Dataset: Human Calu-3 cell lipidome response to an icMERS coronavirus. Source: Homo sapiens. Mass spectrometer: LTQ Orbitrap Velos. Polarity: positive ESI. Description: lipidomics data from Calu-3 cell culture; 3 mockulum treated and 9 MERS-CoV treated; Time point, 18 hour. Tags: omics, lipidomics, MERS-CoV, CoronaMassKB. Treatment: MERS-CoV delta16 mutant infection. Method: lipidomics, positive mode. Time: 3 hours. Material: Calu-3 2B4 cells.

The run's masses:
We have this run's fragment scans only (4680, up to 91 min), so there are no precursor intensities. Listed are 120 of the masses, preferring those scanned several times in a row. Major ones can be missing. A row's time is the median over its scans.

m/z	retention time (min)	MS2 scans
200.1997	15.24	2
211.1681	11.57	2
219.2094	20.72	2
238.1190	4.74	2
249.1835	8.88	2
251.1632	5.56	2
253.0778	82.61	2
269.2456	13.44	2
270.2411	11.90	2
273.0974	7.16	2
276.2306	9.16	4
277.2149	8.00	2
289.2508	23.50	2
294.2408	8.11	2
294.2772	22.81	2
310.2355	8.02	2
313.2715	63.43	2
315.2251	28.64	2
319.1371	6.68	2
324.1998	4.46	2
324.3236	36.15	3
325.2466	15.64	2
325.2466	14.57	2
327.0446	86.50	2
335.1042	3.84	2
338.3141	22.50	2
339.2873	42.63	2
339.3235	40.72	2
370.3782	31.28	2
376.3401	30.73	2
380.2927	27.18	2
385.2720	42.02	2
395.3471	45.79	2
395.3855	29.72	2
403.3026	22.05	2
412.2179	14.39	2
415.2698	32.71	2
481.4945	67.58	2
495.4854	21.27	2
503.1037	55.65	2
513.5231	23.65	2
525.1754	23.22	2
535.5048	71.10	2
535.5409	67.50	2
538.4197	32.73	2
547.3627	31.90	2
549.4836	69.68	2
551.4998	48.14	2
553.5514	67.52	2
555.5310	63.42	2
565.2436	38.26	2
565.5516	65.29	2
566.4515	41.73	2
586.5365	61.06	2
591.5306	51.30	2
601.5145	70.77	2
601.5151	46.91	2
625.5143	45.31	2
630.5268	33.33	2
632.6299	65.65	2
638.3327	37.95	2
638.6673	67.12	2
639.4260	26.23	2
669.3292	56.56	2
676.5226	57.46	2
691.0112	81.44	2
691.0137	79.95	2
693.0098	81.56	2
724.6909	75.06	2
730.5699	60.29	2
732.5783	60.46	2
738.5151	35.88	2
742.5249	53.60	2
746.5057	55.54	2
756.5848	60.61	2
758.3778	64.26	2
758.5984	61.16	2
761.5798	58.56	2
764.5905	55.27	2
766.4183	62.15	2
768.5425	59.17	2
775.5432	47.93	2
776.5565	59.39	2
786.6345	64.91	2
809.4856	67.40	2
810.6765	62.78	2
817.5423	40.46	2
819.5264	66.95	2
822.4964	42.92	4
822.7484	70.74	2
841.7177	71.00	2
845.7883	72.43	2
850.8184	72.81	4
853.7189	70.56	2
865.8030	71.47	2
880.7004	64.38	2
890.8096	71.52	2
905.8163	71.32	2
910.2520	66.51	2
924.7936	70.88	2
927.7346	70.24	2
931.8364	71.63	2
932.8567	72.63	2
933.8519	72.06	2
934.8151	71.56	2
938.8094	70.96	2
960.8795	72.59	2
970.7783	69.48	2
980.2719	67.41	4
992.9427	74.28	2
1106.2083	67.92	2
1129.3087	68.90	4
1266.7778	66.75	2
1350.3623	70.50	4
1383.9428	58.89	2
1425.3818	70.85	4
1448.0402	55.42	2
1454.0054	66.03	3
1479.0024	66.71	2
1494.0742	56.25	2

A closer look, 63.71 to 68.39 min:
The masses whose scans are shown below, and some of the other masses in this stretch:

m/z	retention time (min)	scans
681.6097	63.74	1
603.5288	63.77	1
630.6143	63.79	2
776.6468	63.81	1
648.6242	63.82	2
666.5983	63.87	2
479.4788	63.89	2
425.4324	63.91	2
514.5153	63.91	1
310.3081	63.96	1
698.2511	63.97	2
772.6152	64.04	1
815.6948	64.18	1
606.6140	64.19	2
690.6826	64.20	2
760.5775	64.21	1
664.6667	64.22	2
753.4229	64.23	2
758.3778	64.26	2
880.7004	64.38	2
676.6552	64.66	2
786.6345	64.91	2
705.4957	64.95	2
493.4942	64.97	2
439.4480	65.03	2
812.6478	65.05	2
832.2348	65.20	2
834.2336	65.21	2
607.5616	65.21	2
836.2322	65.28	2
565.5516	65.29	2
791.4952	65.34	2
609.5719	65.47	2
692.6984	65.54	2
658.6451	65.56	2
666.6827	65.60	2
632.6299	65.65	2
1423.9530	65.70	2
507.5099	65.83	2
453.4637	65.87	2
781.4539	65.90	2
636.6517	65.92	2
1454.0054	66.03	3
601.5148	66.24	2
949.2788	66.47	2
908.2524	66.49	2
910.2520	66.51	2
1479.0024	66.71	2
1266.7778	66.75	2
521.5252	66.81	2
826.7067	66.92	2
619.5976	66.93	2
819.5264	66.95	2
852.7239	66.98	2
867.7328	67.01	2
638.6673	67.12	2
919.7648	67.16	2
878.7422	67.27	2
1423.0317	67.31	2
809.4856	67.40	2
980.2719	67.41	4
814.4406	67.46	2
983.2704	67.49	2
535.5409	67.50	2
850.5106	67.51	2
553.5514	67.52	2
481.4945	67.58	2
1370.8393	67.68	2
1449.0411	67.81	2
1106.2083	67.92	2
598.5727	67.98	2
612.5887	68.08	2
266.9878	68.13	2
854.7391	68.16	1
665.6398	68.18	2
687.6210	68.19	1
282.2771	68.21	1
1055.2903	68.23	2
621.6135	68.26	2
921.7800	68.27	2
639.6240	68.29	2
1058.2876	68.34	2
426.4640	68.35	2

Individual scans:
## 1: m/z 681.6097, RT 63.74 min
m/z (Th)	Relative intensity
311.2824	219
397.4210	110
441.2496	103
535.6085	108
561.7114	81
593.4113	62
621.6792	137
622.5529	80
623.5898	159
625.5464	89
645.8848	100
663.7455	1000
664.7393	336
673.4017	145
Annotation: Reads as inorganic or metal-containing ion. Estimated probability 0.65.

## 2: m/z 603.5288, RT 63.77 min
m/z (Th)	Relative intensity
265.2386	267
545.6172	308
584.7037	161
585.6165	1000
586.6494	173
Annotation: Reads as inorganic or metal-containing ion. Estimated probability 0.65.

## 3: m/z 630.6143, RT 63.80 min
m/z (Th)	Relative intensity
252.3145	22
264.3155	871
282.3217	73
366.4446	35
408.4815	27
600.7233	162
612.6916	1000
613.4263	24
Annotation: The ion is C42H80NO2+. This scan alone may not settle the call. Much of the strong signal is not assigned to this ion.

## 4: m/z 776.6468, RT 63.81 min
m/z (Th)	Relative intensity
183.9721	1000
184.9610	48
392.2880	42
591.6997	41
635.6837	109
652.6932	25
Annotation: Best ion formula, uncertain: C44H91NO7P+. This scan alone may not settle the call. Much of the strong signal is not assigned to this ion.

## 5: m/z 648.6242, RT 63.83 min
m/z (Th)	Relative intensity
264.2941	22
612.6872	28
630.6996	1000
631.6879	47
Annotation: The ion is C42H82NO3+. This scan alone may not settle the call. Much of the strong signal is not assigned to this ion.

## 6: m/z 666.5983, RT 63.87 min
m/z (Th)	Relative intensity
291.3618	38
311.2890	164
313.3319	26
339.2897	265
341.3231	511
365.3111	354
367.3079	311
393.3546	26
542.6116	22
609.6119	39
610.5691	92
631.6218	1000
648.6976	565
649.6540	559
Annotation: Best ion formula, uncertain: C41H80NO5+. Much of the strong signal is not assigned to this ion.

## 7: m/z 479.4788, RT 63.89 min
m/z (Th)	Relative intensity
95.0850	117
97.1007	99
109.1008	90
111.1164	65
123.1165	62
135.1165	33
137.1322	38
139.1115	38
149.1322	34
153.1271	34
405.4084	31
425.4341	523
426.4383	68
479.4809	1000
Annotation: Best ion formula, uncertain: C32H63O2+. Estimated probability 0.58.
Peak assignments: 95.0850 C7H11+ | 97.1007 C7H13+ | 109.1008 C8H13+ | 111.1164 C8H15+ | 123.1165 C9H15+ | 135.1165 C10H15+ | 137.1322 C10H17+ | 139.1115 C9H15O+ | 149.1322 C11H17+ | 153.1271 C10H17O+ | 405.4084 C28H53O+ (loss of C4H10O) | 425.4341 C28H57O2+ (loss of C4H6) | 479.4809 C32H63O2+ precursor

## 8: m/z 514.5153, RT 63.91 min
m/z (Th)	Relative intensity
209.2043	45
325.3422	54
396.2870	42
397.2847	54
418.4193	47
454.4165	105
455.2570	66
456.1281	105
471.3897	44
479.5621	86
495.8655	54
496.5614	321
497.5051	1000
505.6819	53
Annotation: Best ion formula, uncertain: C32H68NO3+. This scan alone may not settle the call. Much of the strong signal is not assigned to this ion.

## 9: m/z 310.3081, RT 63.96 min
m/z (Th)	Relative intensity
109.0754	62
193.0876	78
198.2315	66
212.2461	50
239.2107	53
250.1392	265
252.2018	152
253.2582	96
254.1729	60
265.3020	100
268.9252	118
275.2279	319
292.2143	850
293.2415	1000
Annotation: Best ion formula, uncertain: C20H40NO+. This scan alone may not settle the call.

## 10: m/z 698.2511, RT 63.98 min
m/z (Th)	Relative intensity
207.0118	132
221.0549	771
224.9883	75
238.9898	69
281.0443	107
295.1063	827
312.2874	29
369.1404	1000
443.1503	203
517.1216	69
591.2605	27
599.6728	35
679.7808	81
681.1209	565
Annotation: Reads as siloxane background ion. This scan alone may not settle the call. Estimated probability 0.93.

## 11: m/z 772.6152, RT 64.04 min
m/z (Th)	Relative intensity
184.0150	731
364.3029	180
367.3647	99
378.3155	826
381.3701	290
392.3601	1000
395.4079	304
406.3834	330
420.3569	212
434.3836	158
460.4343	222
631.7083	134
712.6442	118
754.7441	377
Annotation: Best ion formula, uncertain: C44H87NO7P+. This scan alone may not settle the call.

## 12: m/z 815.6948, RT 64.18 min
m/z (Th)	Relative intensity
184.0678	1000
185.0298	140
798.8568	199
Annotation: The ion is C47H96N2O6P+.

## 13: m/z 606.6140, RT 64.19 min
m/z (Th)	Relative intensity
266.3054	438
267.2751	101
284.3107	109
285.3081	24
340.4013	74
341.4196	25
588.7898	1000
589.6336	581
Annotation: The ion is C40H80NO2+. This scan alone may not settle the call. Much of the strong signal is not assigned to this ion.

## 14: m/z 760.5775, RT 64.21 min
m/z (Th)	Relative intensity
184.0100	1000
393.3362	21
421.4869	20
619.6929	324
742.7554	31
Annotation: Best ion formula, uncertain: C42H83NO8P+. This scan alone may not settle the call.

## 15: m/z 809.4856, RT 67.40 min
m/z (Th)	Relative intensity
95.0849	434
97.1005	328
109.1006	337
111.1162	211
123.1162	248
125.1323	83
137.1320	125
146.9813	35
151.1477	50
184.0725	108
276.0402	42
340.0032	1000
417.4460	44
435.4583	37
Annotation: Small ions: 137.1320 C10H17+, 125.1323 C9H17+, 123.1162 C9H15+, 111.1162 C8H15+, 109.1006 C8H13+, 97.1005 C7H13+, 95.0849 C7H11+. No formula scored well. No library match.

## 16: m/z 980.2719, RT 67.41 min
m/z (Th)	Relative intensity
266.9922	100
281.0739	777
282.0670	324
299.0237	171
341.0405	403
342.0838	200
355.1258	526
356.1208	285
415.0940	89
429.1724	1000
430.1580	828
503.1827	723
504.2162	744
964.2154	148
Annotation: Reads as siloxane background ion. This scan alone may not settle the call. Estimated probability 0.93.

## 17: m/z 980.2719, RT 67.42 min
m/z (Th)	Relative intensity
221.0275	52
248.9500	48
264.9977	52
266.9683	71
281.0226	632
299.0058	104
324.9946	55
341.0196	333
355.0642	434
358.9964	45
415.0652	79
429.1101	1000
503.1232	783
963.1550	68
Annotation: Reads as siloxane background ion. This scan alone may not settle the call. Estimated probability 0.93.

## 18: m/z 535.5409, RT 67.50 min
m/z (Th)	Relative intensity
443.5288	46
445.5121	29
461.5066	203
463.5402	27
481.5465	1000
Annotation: Reads as inorganic or metal-containing ion. This scan alone may not settle the call. Estimated probability 0.78.

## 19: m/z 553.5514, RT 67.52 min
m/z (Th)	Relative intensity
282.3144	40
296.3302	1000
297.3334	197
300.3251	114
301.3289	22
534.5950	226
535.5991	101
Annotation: Reads as inorganic or metal-containing ion. This scan alone may not settle the call. Estimated probability 0.78.

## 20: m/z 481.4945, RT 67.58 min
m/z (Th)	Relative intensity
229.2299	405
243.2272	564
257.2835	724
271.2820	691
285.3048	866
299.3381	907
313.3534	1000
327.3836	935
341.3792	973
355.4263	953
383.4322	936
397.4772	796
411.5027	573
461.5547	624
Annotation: Best ion formula, uncertain: C32H65O2+. This scan alone may not settle the call. Much of the strong signal is not assigned to this ion.

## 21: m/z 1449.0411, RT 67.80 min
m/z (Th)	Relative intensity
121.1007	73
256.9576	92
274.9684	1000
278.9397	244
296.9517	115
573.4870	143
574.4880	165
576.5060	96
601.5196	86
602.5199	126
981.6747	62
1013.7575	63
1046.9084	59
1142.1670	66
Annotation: Best ion formula, uncertain: C79H152NO17P2+. Estimated probability 0.52.
Peak assignments: 121.1007 C9H13+ | 296.9517 C6H4NO11P+• | 1013.7575 C54H110O14P+

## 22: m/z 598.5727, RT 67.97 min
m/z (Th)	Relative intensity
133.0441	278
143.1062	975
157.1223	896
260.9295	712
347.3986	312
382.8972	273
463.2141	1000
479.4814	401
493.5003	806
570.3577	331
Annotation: Best ion formula, uncertain: C37H76NO4+.

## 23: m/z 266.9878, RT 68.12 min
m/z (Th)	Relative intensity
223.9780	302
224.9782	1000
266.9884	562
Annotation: Reads as inorganic or metal-containing ion. Estimated probability 0.80.

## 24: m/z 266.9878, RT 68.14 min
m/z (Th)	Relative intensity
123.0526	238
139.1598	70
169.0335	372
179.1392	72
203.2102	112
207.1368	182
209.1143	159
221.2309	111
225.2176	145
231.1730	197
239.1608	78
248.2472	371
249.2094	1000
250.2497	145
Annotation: Reads as inorganic or metal-containing ion. This scan alone may not settle the call. Estimated probability 0.78.

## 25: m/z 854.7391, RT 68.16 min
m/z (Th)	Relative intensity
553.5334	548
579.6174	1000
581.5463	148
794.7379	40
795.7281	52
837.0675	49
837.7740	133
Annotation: The ion is C51H100NO8+. This scan alone may not settle the call.

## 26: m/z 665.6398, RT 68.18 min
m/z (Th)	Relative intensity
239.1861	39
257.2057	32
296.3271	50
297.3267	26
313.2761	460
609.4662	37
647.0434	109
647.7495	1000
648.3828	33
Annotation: Best ion formula, uncertain: C43H85O4+. Much of the strong signal is not assigned to this ion.

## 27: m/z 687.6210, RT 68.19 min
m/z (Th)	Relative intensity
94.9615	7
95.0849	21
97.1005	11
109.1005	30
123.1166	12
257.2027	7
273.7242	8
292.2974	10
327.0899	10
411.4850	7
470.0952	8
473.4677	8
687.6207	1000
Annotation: Best ion formula, uncertain: C43H84NaO4+. This ion alone may not settle the call. Estimated probability 0.87.
Peak assignments: 95.0849 C7H11+ | 97.1005 C7H13+ | 109.1005 C8H13+ | 123.1166 C9H15+ | 473.4677 C31H62NaO+ | 687.6207 C43H84NaO4+ precursor

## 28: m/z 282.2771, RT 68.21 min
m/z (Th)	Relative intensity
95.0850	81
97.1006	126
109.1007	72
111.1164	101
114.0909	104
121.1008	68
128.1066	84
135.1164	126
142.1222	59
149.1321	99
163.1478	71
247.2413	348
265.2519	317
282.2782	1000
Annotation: Tentatively the lipid FA 18:1 amide (C18H35NO, [M+H]+). Estimated probability 0.61.
Peak assignments: 95.0850 C7H11+ | 97.1006 C7H13+ | 109.1007 C8H13+ | 111.1164 C8H15+ | 114.0909 C6H12NO+ | 121.1008 C9H13+ | 128.1066 C7H14NO+ | 135.1164 C10H15+ | 142.1222 C8H16NO+ | 149.1321 C11H17+ | 247.2413 C18H31+ (loss of H2O + NH3) | 265.2519 C18H33O+ (loss of NH3) | 282.2782 C18H36NO+ precursor

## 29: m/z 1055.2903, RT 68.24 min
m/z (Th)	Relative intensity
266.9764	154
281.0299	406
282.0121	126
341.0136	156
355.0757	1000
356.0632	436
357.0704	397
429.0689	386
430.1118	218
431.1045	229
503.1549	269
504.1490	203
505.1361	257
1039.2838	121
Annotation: Reads as siloxane background ion. This scan alone may not settle the call. Estimated probability 0.93.

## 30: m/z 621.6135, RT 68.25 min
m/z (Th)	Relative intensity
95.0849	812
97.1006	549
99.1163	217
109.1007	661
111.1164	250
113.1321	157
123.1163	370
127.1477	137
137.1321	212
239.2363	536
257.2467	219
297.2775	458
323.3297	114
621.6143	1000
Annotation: Tentative formulas, best first: C41H81O3+, score 0.83. Top candidate: [M+H]+ of C41H80O3. Under C41H81O3+: fragment formulas: 323.3297 C22H43O+, 297.2775 C19H37O2+, 257.2467 C16H33O2+, 239.2363 C16H31O+, 137.1321 C10H17+, 127.1477 C9H19+, 123.1163 C9H15+, 113.1321 C8H17+, 111.1164 C8H15+, 109.1007 C8H13+, 99.1163 C7H15+, 97.1006 C7H13+, 95.0849 C7H11+. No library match.

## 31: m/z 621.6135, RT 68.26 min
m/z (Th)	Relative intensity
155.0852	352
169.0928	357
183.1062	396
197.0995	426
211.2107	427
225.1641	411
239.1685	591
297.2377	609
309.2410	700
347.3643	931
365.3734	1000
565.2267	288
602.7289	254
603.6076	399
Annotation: Losses from the precursor: H2O to 603.6076. Small ions: 155.0852 C12H11+. No formula scored well. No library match.

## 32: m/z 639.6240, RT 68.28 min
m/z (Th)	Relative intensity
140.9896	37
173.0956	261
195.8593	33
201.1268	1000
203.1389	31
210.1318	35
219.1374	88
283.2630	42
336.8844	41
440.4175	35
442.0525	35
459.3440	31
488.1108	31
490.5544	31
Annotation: Tentative formulas, best first: C41H83O4+, score 0.69. Top candidate: [M+H]+ of C41H82O4. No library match.

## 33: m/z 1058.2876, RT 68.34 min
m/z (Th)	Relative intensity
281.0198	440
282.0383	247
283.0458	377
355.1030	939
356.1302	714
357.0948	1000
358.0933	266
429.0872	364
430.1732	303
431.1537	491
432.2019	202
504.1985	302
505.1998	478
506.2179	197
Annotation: Reads as siloxane background ion. This scan alone may not settle the call. Estimated probability 0.93.

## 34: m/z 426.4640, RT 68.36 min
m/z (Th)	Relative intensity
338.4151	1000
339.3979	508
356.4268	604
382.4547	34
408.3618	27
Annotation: The ion is C28H60NO+. This scan alone may not settle the call.

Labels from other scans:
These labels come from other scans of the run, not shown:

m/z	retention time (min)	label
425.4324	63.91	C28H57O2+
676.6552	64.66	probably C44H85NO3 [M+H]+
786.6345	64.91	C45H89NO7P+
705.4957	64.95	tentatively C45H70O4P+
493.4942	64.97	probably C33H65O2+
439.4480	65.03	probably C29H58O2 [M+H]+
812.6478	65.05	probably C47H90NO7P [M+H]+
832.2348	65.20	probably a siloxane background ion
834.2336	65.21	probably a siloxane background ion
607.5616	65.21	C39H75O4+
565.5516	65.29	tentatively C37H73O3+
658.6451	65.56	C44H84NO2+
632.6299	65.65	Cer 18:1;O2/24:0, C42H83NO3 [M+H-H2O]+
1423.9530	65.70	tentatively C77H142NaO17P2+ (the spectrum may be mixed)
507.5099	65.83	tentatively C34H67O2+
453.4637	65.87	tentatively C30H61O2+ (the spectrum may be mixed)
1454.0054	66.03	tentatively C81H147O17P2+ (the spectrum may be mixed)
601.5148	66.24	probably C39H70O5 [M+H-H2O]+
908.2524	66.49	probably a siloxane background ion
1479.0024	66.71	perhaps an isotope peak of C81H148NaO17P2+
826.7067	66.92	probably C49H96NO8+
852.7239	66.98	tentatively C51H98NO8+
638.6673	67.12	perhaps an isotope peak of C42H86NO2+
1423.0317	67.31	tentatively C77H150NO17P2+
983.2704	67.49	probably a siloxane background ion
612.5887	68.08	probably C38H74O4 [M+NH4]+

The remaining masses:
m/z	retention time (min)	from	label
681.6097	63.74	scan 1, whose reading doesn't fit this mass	no label
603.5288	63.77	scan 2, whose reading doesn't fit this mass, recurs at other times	no label (perhaps background, or a peak's tail)
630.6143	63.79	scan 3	probably C42H80NO2+ (the spectrum may be mixed)
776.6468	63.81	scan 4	tentatively C44H91NO7P+ (the spectrum may be mixed)
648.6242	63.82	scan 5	probably C42H82NO3+ (the spectrum may be mixed)
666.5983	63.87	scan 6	tentatively C41H80NO5+ (the spectrum may be mixed)
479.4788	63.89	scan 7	tentatively C32H63O2+
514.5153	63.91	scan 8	tentatively C32H68NO3+ (the spectrum may be mixed)
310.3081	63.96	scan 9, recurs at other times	tentatively C20H40NO+ (perhaps background, or a peak's tail)
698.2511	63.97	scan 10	probably a siloxane background ion
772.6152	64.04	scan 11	tentatively C44H87NO7P+
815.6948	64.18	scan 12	probably C47H96N2O6P+
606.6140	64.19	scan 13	probably C40H80NO2+ (the spectrum may be mixed)
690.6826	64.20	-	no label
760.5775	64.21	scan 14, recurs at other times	tentatively C42H83NO8P+ (perhaps background, or a peak's tail)
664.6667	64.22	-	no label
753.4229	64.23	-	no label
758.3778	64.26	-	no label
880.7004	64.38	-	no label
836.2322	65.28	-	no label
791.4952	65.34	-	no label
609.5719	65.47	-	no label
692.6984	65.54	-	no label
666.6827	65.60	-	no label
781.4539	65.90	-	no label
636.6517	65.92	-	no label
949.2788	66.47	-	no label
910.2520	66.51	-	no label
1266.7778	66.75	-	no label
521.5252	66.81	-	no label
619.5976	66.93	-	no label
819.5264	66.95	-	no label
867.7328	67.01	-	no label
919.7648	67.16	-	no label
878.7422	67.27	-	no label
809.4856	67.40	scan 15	no label
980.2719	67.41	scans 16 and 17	probably a siloxane background ion
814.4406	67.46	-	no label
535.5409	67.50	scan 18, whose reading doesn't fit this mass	no label
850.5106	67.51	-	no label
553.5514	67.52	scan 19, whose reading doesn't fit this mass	no label
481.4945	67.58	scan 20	tentatively C32H65O2+ (the spectrum may be mixed)
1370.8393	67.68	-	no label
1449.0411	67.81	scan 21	tentatively C79H152NO17P2+
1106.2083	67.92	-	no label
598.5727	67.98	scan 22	tentatively C37H76NO4+
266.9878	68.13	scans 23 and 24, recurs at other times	probably an inorganic or metal-containing ion (perhaps background, or a peak's tail)
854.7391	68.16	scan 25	probably C51H100NO8+
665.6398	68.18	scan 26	tentatively C43H85O4+ (the spectrum may be mixed)
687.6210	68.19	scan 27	tentatively C43H84NaO4+
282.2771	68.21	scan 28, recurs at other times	tentatively FA 18:1 amide, C18H35NO [M+H]+, usually a lab contaminant (perhaps background, or a peak's tail)
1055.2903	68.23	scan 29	probably a siloxane background ion
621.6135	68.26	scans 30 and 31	no label
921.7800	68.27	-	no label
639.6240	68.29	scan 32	no label
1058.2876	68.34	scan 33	probably a siloxane background ion
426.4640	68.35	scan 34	probably C28H60NO+